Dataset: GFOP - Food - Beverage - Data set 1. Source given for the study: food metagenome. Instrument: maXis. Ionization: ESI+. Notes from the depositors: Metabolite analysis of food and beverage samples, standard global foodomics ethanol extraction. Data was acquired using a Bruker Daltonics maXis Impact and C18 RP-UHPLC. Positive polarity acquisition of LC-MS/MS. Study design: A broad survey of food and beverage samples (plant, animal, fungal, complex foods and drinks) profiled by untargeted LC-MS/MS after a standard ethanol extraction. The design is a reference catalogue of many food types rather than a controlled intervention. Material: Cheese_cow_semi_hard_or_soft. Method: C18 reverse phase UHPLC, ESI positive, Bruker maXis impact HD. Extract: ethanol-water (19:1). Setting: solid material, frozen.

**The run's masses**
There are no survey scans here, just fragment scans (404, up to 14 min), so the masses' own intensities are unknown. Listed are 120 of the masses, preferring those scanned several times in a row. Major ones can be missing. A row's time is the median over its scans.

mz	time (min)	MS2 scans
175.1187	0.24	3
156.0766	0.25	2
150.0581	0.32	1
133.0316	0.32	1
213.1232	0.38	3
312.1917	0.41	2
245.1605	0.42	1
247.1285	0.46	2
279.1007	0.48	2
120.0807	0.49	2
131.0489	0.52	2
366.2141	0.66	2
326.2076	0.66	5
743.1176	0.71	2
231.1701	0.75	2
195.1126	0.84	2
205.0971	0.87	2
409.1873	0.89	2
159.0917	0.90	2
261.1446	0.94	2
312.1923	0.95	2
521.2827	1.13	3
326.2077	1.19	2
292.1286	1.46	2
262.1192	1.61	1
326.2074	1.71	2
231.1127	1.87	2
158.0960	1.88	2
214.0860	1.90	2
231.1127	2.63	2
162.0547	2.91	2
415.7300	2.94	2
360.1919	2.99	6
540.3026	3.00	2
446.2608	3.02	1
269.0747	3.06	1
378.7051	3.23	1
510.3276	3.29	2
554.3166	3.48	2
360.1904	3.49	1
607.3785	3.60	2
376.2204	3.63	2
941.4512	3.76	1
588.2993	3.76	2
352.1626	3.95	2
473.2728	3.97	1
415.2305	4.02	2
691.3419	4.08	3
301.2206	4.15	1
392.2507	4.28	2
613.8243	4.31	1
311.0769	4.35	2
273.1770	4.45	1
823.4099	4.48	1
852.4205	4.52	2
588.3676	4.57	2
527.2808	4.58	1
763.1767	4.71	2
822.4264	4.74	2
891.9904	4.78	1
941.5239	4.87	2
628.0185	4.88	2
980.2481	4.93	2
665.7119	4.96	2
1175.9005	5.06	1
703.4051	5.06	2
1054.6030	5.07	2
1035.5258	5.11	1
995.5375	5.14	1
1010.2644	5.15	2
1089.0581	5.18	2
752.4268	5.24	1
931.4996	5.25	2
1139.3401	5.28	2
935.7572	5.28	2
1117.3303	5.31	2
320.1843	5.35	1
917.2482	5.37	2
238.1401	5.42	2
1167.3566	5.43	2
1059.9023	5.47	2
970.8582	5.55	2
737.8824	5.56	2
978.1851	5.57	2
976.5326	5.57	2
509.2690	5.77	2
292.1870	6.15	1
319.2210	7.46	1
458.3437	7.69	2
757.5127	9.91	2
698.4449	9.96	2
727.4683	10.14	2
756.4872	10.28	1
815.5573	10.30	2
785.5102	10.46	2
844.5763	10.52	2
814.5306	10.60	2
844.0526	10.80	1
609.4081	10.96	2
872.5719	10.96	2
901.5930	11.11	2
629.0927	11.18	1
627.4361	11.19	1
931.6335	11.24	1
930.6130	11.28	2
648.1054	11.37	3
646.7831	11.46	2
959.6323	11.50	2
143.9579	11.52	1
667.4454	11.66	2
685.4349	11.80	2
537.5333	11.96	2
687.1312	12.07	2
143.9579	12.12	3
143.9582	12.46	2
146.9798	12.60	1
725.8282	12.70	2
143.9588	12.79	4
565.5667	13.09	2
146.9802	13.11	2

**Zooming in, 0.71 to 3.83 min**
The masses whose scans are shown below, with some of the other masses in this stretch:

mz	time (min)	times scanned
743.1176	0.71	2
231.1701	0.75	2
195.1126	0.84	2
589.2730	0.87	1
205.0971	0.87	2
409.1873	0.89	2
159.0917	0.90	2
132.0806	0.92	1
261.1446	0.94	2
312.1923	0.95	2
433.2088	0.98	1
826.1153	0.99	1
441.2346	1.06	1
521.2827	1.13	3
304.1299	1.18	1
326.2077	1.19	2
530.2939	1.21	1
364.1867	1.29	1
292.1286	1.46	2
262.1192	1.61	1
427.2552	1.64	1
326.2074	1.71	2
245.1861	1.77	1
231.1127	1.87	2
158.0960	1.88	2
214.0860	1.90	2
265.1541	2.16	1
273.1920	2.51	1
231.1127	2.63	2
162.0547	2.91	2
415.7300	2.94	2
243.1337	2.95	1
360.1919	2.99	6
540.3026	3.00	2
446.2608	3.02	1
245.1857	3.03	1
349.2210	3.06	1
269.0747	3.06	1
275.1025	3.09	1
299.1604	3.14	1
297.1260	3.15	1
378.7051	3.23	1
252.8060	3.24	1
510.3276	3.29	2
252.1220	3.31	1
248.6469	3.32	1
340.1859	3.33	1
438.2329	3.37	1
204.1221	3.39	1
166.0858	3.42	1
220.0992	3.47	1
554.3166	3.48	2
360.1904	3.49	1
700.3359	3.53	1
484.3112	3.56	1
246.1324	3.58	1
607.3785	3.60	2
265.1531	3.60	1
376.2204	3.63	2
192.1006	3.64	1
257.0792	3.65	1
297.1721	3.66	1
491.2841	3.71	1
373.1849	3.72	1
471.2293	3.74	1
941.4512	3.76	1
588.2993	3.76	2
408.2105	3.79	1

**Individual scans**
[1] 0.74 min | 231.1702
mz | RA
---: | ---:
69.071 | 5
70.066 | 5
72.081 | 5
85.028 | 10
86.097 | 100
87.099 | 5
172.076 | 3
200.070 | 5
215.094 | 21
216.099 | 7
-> Tentatively ValylIsoleucine, CCC(C)C(NC(=O)C(N)C(C)C)C(=O)O or a related isomer (C11H22N2O3, [M+H]+). (p = 0.58). Likely class: Carboxylic acids and derivatives. This scan alone may not settle the call.
Annotated peaks:
- 72.081 C4H10N+ loss of C7H13NO3
- 85.028 C4H5O2+ loss of C7H18N2O
- 86.097 C5H12N+ loss of C6H11NO3

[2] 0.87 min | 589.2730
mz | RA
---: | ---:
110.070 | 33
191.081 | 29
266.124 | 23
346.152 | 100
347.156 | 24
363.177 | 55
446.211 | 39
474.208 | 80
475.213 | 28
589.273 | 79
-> Ion C26H37N8O8+, likely [M+H]+ of C26H36N8O8; structure open. (p = 0.82).
Annotated peaks:
- 110.070 C5H8N3+
- 191.081 C10H11N2O2+
- 446.211 C17H30N6O8+•
- 474.208 C21H28N7O6+ loss of C5H9NO2
- 589.273 precursor
Chance of each structure for C26H36N8O8 [M+H]+:
- NC(=O)CCC(NC(=O)C(Cc1cnc[nH]1)NC(=O)C1CCCN1C(=O)C1CCC(=O)N1)C(=O)N1CCCC1C(=O)O (in silico) 0.14
- other 0.86

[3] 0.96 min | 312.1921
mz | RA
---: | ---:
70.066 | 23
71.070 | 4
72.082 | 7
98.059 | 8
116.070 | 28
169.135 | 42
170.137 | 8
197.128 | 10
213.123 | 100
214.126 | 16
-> Ion formula probably C15H26N3O4+. This spectrum alone may not be enough to confirm it. (p = 0.66).
Annotated peaks:
- 70.066 C4H8N+
- 116.070 C5H10NO2+ loss of C10H16N2O2
- 197.128 C10H17N2O2+ loss of C5H9NO2
- 213.123 C10H17N2O3+ loss of C5H9NO
Chance of each structure for C15H25N3O4 [M+H]+:
- Val-pro-pro, CC(C)C(N)C(=O)N1CCCC1C(=O)N1CCCC1C(=O)O 0.48
- other 0.52

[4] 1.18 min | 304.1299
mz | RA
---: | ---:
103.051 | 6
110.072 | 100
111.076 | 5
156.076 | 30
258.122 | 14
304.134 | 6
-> Ion C15H18N3O4+, likely [M+H]+ of C15H17N3O4; structure open. (p = 0.83). Likely class: Carboxylic acids and derivatives.
Annotated peaks:
- 103.051 C3H7N2O2+
- 110.072 C5H8N3+ loss of C10H10O4
- 156.076 C6H10N3O2+ loss of C9H8O2
- 258.122 C14H16N3O2+ loss of CH2O2
Chance of each structure for C15H17N3O4 [M+H]+:
- COc1ccc(CC(=O)NC(Cc2cnc[nH]2)C(=O)O)cc1 0.10
- O=C(CCc1ccc(O)cc1)NC(Cc1cnc[nH]1)C(=O)O (in silico) 0.03
- other 0.87

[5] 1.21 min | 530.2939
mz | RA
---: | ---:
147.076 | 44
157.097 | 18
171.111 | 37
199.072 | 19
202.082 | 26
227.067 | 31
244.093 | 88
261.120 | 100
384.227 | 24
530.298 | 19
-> Tentatively CCC(C)C(N)C(=O)NCC(=O)NC(C(=O)NC(CC(N)=O)C(=O)NC(CCC(N)=O)C(=O)O)C(C)C or a related isomer (C22H39N7O8, [M+H]+). (p = 0.50). Likely class: Polypeptides.
Annotated peaks:
- 147.076 C5H11N2O3+
- 157.097 C7H13N2O2+
- 202.082 C7H12N3O4+
- 261.120 C9H17N4O5+
- 530.298 precursor
Chance of each structure for C22H39N7O8 [M+H]+:
- CCC(C)C(N)C(=O)NCC(=O)NC(C(=O)NC(CC(N)=O)C(=O)NC(CCC(N)=O)C(=O)O)C(C)C 0.14
- CC(C)CC(N)C(=O)NCC(=O)NC(C(=O)NC(CC(N)=O)C(=O)NC(CCC(N)=O)C(=O)O)C(C)C (in silico) 0.03
- other 0.83

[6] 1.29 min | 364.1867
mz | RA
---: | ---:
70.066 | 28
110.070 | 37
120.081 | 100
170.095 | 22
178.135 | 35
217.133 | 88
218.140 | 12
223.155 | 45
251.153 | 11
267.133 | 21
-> Tentatively Pro-Phe-Thr, CC(O)C(NC(=O)C(Cc1ccccc1)NC(=O)C1CCCN1)C(=O)O or a related isomer (C18H25N3O5, [M+H]+). (p = 0.51).
Annotated peaks:
- 70.066 C4H8N+
- 110.070 C5H8N3+
- 120.081 C8H10N+
- 178.135 C12H18O+•
- 217.133 C13H17N2O+ loss of C5H9NO4
- 223.155 C13H21NO2+•
- 251.153 C17H19N2+
- 267.133 C13H19N2O4+ loss of C5H7NO
Chance of each structure for C18H25N3O5 [M+H]+:
- Pro-Phe-Thr, CC(O)C(NC(=O)C(Cc1ccccc1)NC(=O)C1CCCN1)C(=O)O 0.38
- other 0.62

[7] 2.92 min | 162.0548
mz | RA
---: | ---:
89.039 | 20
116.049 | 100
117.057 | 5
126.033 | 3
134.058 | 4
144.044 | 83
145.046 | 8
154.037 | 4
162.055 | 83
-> Ion C9H8NO2+, likely [M+H]+ of C9H7NO2; structure open. (p = 0.99). Likely class: Quinolines and derivatives.
Annotated peaks:
- 89.039 C7H5+ loss of C2H3NO2
- 116.049 C8H6N+ loss of CH2O2
- 144.044 C9H6NO+ loss of H2O
- 162.055 precursor

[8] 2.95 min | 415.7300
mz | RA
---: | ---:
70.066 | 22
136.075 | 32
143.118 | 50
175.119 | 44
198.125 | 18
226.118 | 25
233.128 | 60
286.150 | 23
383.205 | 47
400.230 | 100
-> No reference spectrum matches. Formula: undetermined. By mass alone: 143.118 C7H15N2O+.

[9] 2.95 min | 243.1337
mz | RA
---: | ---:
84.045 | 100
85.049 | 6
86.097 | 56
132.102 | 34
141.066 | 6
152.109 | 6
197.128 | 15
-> The ion is C11H19N2O4+. (p = 1.00). Likely class: Carboxylic acids and derivatives.
Annotated peaks:
- 84.045 C4H6NO+ loss of C7H13NO3
- 86.097 C5H12N+ loss of C6H7NO4
- 132.102 C6H14NO2+ loss of C5H5NO2
- 141.066 C6H9N2O2+ loss of C5H10O2
- 197.128 C10H17N2O2+ loss of CH2O2

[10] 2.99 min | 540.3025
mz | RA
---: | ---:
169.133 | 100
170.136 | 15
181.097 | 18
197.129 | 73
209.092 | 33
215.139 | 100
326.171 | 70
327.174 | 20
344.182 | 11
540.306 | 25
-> Ion C25H42N5O8+, likely [M+H]+ of C25H41N5O8; structure open. (p = 0.99).
Annotated peaks:
- 169.133 C9H17N2O+
- 181.097 C9H13N2O2+
- 197.129 C10H17N2O2+
- 209.092 C10H13N2O3+
- 215.139 C10H19N2O3+
- 326.171 C15H24N3O5+
- 344.182 C15H26N3O6+ loss of C10H16N2O2
- 540.306 precursor
Chance of each structure for C25H41N5O8 [M+H]+:
- CC(C)C(NC(=O)C1CCCN1C(=O)C(CCC(=O)O)NC(=O)C(NC(=O)C1CCCN1)C(C)C)C(=O)O (in silico) 0.10
- other 0.90

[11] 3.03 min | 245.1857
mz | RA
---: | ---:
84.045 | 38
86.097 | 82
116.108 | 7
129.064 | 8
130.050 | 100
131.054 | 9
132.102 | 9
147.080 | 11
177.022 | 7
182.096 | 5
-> Ion C12H25N2O3+, likely [M+H]+ of C12H24N2O3; structure open. (p = 0.95). Likely class: Carboxylic acids and derivatives.
Annotated peaks:
- 84.045 C4H6NO+ loss of C8H19NO2
- 86.097 C5H12N+ loss of C7H13NO3
- 130.050 C5H8NO3+ loss of C7H17N
- 132.102 C6H14NO2+ loss of C6H11NO

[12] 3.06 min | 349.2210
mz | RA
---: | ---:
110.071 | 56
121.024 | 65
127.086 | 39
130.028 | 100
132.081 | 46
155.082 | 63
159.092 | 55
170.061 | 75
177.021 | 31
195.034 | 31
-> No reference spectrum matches. Formula: undetermined. By mass alone: 132.081 C9H10N+, 110.071 C5H8N3+.

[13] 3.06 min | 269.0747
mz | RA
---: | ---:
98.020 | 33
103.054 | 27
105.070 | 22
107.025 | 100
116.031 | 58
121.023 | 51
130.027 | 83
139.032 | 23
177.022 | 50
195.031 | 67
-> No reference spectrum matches. Formula: undetermined. By mass alone: 105.070 C8H9+, 103.054 C8H7+.

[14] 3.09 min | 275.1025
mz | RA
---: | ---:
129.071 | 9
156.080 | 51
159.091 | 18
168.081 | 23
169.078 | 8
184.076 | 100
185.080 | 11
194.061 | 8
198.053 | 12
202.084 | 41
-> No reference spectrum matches. Formula: undetermined. By mass alone: 159.091 C10H11N2+, 156.080 C11H10N+.

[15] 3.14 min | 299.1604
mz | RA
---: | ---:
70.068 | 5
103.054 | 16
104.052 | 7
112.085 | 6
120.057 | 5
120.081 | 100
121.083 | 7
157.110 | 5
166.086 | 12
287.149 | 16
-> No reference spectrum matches. Candidate ion formulas, none certain: C14H23N2O5+ 0.18. By mass alone: 120.081 C8H10N+, 103.054 C8H7+.

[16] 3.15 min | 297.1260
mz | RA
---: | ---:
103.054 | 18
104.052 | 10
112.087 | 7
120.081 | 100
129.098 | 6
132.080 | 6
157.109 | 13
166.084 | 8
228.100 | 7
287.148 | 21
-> Ion C14H21N2O3S+, likely [M+H]+ of C14H20N2O3S; structure open. (p = 0.97). Likely class: Carboxylic acids and derivatives.
Annotated peaks:
- 103.054 C8H7+ loss of C6H14N2O3S
- 104.052 C4H10NS+ loss of C10H11NO3
- 120.081 C8H10N+ loss of C6H11NO3S
- 132.080 C9H10N+ loss of C5H11NO3S

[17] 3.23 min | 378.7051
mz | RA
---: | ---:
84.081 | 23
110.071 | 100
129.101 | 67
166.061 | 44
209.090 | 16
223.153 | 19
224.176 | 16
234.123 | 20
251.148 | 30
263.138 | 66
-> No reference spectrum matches. Formula: undetermined. By mass alone: 110.071 C5H8N3+, 84.081 C5H10N+.

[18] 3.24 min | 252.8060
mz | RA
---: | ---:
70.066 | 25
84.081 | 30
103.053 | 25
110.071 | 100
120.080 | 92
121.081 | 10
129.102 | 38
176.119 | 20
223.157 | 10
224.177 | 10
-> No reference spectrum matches. Formula: undetermined.

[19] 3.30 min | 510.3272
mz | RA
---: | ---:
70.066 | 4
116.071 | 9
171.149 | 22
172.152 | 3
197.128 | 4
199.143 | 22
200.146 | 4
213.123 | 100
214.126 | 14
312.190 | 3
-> Likely CC(C)C(N)C(=O)NC(C(=O)NC(C(=O)N1CCCC1C(=O)N1CCCC1C(=O)O)C(C)C)C(C)C or a close isomer (C25H43N5O6, [M+H]+). (p = 0.78). Likely class: Polypeptides.
Annotated peaks:
- 116.071 C5H10NO2+
- 171.149 C9H19N2O+
- 199.143 C10H19N2O2+
- 213.123 C10H17N2O3+

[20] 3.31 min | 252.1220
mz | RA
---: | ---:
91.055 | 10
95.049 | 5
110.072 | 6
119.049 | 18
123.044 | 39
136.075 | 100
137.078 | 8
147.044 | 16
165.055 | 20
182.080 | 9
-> [M+H]+, C13H17NO4, CCCC(=O)NC(Cc1ccc(O)cc1)C(=O)O, Tyr-C4:0 [level 2].
Annotated peaks:
- 91.055 C7H7+ benzyl/tropylium
- 95.049 C6H7O+ (piece *c1ccc(O)cc1)
- 119.049 C8H7O+ loss of C5H11NO3
- 123.044 C7H7O2+ loss of C6H11NO2
- 136.075 C8H10NO+ tyrosine immonium
- 147.044 C9H7O2+ loss of C4H11NO2
- 165.055 C9H9O3+ (piece *C(Cc1ccc(O)cc1)C(=O)O)

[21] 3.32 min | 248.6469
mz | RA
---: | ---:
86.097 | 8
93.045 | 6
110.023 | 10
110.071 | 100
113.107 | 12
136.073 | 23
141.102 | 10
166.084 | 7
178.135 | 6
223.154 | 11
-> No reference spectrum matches. Formula: undetermined.

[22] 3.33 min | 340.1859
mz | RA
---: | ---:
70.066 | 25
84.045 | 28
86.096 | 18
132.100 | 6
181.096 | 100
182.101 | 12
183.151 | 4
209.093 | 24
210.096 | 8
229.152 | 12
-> Ion C16H26N3O5+, likely [M+H]+ of C16H25N3O5; structure open. (p = 0.97). Likely class: Polypeptides.
Annotated peaks:
- 70.066 C4H8N+
- 84.045 C4H6NO+
- 86.096 C5H12N+
- 181.096 C9H13N2O2+ loss of C7H13NO3
- 209.093 C10H13N2O3+ loss of C6H13NO2
Chance of each structure for C16H25N3O5 [M+H]+:
- CCC(C)C(NC(=O)C1CCCN1C(=O)C1CCC(=O)N1)C(=O)O (in silico) 0.06
- CC(C)CC(NC(=O)C1CCCN1C(=O)C1CCC(=O)N1)C(=O)O (in silico) 0.04
- other 0.90

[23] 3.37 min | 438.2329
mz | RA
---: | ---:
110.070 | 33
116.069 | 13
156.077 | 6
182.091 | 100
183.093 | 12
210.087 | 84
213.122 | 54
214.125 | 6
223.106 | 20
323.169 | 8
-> Ion C20H32N5O6+, likely [M+H]+ of C20H31N5O6; structure open. (p = 0.94). Likely class: Polypeptides.
Annotated peaks:
- 110.070 C5H8N3+
- 156.077 C6H10N3O2+
- 182.091 C8H12N3O2+
- 210.087 C9H12N3O3+
- 213.122 C10H17N2O3+
- 323.169 C15H23N4O4+ loss of C5H9NO2
Chance of each structure for C20H31N5O6 [M+H]+:
- CC(C)CC(NC(=O)C(Cc1cnc[nH]1)NC(=O)C(C)O)C(=O)N1CCCC1C(=O)O (in silico) 0.05
- CCC(C)C(NC(=O)C(Cc1cnc[nH]1)NC(=O)C(C)O)C(=O)N1CCCC1C(=O)O (in silico) 0.05
- other 0.90

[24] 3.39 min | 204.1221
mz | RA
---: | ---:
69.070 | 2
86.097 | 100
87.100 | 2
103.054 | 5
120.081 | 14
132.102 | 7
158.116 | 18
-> The ion is C9H18NO4+. (p = 1.00). Likely class: Carboxylic acids and derivatives.
Annotated peaks:
- 86.097 C5H12N+ loss of C4H6O4
- 103.054 C8H7+
- 120.081 C8H10N+
- 132.102 C6H14NO2+ loss of C3H4O2
- 158.116 C8H16NO2+ loss of CH2O2

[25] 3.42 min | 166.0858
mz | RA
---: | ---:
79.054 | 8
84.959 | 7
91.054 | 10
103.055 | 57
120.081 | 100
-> Likely Phenylalanine, NC(Cc1ccccc1)C(=O)O or a close isomer (C9H11NO2, [M+H]+). (p = 0.74). Likely class: Carboxylic acids and derivatives.
Annotated peaks:
- 79.054 C6H7+ loss of C3H5NO2
- 91.054 C7H7+ loss of C2H5NO2
- 103.055 C8H7+ loss of CH5NO2
- 120.081 C8H10N+ loss of CH2O2
Chance of each structure for C9H11NO2 [M+H]+:
- Phenylalanine, NC(Cc1ccccc1)C(=O)O 0.47
- other 0.53

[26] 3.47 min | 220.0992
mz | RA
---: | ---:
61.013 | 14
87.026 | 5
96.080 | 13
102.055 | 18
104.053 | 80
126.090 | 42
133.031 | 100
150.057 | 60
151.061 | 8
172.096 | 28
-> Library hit: Met-C4:0; C9H17NO3S; [M+H]+; C(=O)(CCC)NC(CCSC)C(=O)O.
Annotated peaks:
- 87.026 C4H7S+ loss of C5H11NO3
- 96.080 C6H10N+ loss of C3H8O3S
- 102.055 C4H8NO2+ loss of C5H10OS
- 104.053 C4H10NS+ loss of C5H8O3
- 126.090 C7H12NO+ loss of C2H6O2S
- 133.031 C5H9O2S+ (piece *C(CCSC)C(=O)O)
- 172.096 C8H14NO3+ loss of CH4S

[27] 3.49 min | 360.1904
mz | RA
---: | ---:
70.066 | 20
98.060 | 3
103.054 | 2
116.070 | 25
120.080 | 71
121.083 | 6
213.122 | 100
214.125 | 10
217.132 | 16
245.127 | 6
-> Likely Phe-Pro-Pro, NC(Cc1ccccc1)C(=O)N1CCCC1C(=O)N1CCCC1C(=O)O or a close isomer (C19H25N3O4, [M+H]+). (p = 0.76). Likely class: Polypeptides.
Annotated peaks:
- 70.066 C4H8N+
- 116.070 C5H10NO2+
- 120.080 C8H10N+
- 213.122 C10H17N2O3+ loss of C9H9NO
- 217.132 C13H17N2O+ loss of C6H9NO3
- 245.127 C14H17N2O2+ loss of C5H9NO2

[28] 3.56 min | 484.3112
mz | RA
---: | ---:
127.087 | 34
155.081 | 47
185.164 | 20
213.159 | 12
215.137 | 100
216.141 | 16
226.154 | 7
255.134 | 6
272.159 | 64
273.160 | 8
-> Ion C23H42N5O6+, likely [M+H]+ of C23H41N5O6; structure open. (p = 0.98). Likely class: Polypeptides.
Annotated peaks:
- 127.087 C6H11N2O+
- 155.081 C7H11N2O2+
- 185.164 C10H21N2O+
- 213.159 C11H21N2O2+
- 226.154 C11H20N3O2+
- 255.134 C12H19N2O4+
- 272.159 C12H22N3O4+
Chance of each structure for C23H41N5O6 [M+H]+:
- CC(C)CC(NC(=O)C(N)C(C)C)C(=O)NCC(=O)N1CCCC1C(=O)NC(C(=O)O)C(C)C 0.47
- CCC(C)C(NC(=O)C(N)C(C)C)C(=O)NCC(=O)N1CCCC1C(=O)NC(C(=O)O)C(C)C (in silico) 0.04
- CCC(C)C(N)C(=O)NC(C(=O)NCC(=O)N1CCCC1C(=O)NC(C(=O)O)C(C)C)C(C)C (in silico) 0.04
- other 0.45

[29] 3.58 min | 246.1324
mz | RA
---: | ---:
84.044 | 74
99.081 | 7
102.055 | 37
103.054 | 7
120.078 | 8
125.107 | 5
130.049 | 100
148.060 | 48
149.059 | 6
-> C11H19NO5, seen as [M+H]+. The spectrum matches Glu-C6:0, CCCCCC(=O)NC(CCC(=O)O)C(=O)O (MSI level 2).
Annotated peaks:
- 84.044 C4H6NO+ loss of C7H14O4
- 99.081 C6H11O+ (piece *C(=O)CCCCC)
- 102.055 C4H8NO2+ loss of C7H12O3
- 103.054 C8H7+
- 130.049 C5H8NO3+ loss of C6H12O2
- 148.060 C5H10NO4+ (piece *NC(CCC(=O)O)C(=O)O)
- 149.059 C9H9O2+

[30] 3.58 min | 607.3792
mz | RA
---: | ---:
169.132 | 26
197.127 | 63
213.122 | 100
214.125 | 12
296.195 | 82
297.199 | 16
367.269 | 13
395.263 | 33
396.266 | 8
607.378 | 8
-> Tentatively CC(C)C(NC(=O)C1CCCN1)C(=O)NC(C(=O)NC(C(=O)N1CCCC1C(=O)N1CCCC1C(=O)O)C(C)C)C(C)C or a related isomer (C30H50N6O7, [M+H]+). (p = 0.65). Likely class: Polypeptides.
Annotated peaks:
- 213.122 C10H17N2O3+
- 607.378 precursor

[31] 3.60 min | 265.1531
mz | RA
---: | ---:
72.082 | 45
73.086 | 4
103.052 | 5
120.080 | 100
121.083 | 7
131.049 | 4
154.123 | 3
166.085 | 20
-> Ion C14H21N2O3+, likely [M+H]+ of C14H20N2O3; structure open. (p = 1.00). Likely class: Carboxylic acids and derivatives.
Annotated peaks:
- 120.080 C8H10N+ loss of C6H11NO3
- 131.049 C9H7O+ loss of C5H14N2O2
- 166.085 C9H12NO2+ loss of C5H9NO
Chance of each structure for C14H20N2O3 [M+H]+:
- Valylphenylalanine, CC(C)C(N)C(=O)NC(Cc1ccccc1)C(=O)O 0.10
- other 0.90

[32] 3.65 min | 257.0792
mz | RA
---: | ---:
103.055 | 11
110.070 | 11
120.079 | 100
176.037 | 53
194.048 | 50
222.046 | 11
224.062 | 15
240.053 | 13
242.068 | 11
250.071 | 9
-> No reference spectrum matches. Formula: undetermined. Neutral losses: NH3 to 240.053. By mass alone: 110.070 C5H8N3+, 103.055 C8H7+.

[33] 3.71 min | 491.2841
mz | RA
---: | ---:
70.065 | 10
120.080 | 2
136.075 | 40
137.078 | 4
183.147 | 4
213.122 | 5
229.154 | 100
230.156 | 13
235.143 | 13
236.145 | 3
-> The ion is C25H39N4O6+. (p = 0.99). Likely class: Carboxylic acids and derivatives.
Annotated peaks:
- 70.065 C4H8N+
- 136.075 C8H10NO+
- 213.122 C10H17N2O3+
- 229.154 C11H21N2O3+
- 235.143 C13H19N2O2+

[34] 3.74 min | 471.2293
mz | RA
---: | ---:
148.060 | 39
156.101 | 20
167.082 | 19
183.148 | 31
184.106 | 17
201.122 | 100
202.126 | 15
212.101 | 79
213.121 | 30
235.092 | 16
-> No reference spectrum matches. Formula: undetermined.

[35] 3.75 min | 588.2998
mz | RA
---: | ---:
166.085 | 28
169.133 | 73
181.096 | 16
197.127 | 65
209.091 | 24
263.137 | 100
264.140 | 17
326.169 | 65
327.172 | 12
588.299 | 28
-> Likely CC(C)C(NC(=O)C1CCCN1)C(=O)NC(CCC(=O)O)C(=O)N1CCCC1C(=O)NC(Cc1ccccc1)C(=O)O or a close isomer (C29H41N5O8, [M+H]+). (p = 0.80). Likely class: Polypeptides.
Annotated peaks:
- 166.085 C9H12NO2+
- 169.133 C9H17N2O+
- 326.169 C15H24N3O5+
- 588.299 precursor

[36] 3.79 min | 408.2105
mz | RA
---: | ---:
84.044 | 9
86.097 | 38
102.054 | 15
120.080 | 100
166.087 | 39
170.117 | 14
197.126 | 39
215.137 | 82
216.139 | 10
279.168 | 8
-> Tentatively Glu-Ile-Phe, CCC(C)C(NC(=O)C(N)CCC(=O)O)C(=O)NC(Cc1ccccc1)C(=O)O or a related isomer (C20H29N3O6, [M+H]+). (p = 0.53). Likely class: Polypeptides.
Annotated peaks:
- 84.044 C4H6NO+
- 86.097 C5H12N+
- 102.054 C4H8NO2+
- 120.080 C8H10N+
- 166.087 C9H12NO2+
- 170.117 C9H16NO2+

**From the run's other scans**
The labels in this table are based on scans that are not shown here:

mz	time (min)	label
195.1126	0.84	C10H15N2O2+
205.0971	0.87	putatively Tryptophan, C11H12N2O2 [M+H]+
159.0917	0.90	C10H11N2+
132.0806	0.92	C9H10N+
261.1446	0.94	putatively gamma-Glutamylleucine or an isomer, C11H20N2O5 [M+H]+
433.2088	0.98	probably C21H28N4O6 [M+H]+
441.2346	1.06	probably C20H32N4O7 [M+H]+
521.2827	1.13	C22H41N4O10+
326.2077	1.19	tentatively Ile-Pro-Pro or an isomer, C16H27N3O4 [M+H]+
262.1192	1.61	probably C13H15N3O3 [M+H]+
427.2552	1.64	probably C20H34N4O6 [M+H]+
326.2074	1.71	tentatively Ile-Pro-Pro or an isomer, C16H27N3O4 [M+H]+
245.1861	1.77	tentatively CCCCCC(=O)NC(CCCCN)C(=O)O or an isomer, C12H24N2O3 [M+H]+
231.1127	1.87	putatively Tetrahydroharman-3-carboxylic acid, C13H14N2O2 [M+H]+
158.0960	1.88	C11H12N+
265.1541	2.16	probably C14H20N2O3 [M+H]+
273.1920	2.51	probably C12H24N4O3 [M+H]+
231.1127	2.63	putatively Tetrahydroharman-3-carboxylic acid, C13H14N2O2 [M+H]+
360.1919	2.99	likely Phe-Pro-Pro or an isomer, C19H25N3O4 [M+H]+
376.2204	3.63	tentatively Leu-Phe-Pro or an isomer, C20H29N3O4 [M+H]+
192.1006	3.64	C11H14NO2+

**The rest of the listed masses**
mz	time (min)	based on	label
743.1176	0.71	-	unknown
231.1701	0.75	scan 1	tentatively ValylIsoleucine or an isomer, C11H22N2O3 [M+H]+
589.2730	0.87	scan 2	probably C26H36N8O8 [M+H]+
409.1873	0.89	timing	probably [2M+H]+ of the molecule that gives 205.0971 (putatively Tryptophan)
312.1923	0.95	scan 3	tentatively C15H26N3O4+
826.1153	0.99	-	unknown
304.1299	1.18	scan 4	probably C15H17N3O4 [M+H]+
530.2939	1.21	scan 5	tentatively CCC(C)C(N)C(=O)NCC(=O)NC(C(=O)NC(CC(N)=O)C(=O)NC(CCC(N)=O)C(=O)O)C(C)C or an isomer, C22H39N7O8 [M+H]+
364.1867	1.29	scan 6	tentatively Pro-Phe-Thr or an isomer, C18H25N3O5 [M+H]+
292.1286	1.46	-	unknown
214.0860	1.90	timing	probably [M+H-NH3]+ of the molecule that gives 231.1127 (putatively Tetrahydroharman-3-carboxylic acid)
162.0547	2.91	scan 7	probably C9H7NO2 [M+H]+
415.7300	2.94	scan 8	unknown
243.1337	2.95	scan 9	C11H19N2O4+
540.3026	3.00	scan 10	probably C25H41N5O8 [M+H]+
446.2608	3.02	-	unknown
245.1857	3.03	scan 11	probably C12H24N2O3 [M+H]+
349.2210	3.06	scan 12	unknown
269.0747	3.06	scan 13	unknown
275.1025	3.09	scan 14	unknown
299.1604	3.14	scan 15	unknown
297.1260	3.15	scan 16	probably C14H20N2O3S [M+H]+
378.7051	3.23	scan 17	unknown
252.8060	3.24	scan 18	unknown
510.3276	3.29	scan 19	likely CC(C)C(N)C(=O)NC(C(=O)NC(C(=O)N1CCCC1C(=O)N1CCCC1C(=O)O)C(C)C)C(C)C or an isomer, C25H43N5O6 [M+H]+
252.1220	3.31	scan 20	putatively Tyr-C4:0, C13H17NO4 [M+H]+
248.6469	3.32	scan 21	unknown
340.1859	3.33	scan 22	probably C16H25N3O5 [M+H]+
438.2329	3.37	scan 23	probably C20H31N5O6 [M+H]+
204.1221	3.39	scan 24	C9H18NO4+
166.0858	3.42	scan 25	likely Phenylalanine or an isomer, C9H11NO2 [M+H]+
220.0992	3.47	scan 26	putatively Met-C4:0, C9H17NO3S [M+H]+
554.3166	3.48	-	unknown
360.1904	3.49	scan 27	likely Phe-Pro-Pro or an isomer, C19H25N3O4 [M+H]+
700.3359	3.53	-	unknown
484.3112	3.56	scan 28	probably C23H41N5O6 [M+H]+
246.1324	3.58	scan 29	putatively Glu-C6:0, C11H19NO5 [M+H]+
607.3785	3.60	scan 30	tentatively CC(C)C(NC(=O)C1CCCN1)C(=O)NC(C(=O)NC(C(=O)N1CCCC1C(=O)N1CCCC1C(=O)O)C(C)C)C(C)C or an isomer, C30H50N6O7 [M+H]+
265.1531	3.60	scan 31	probably C14H20N2O3 [M+H]+
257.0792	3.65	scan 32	unknown
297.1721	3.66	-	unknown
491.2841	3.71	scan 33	C25H39N4O6+
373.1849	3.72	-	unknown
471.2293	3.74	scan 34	unknown
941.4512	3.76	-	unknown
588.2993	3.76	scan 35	likely CC(C)C(NC(=O)C1CCCN1)C(=O)NC(CCC(=O)O)C(=O)N1CCCC1C(=O)NC(Cc1ccccc1)C(=O)O or an isomer, C29H41N5O8 [M+H]+
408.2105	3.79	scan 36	tentatively Glu-Ile-Phe or an isomer, C20H29N3O6 [M+H]+

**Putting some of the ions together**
- At 0.87 min, 2 masses probably come from one molecule, putatively Tryptophan (C11H12N2O2): 205.0971 [M+H]+ and 409.1873 [2M+H]+.
- At 1.87 min, 2 masses probably come from one molecule, putatively Tetrahydroharman-3-carboxylic acid (C13H14N2O2): 231.1127 [M+H]+ and 214.0860 [M+H-NH3]+.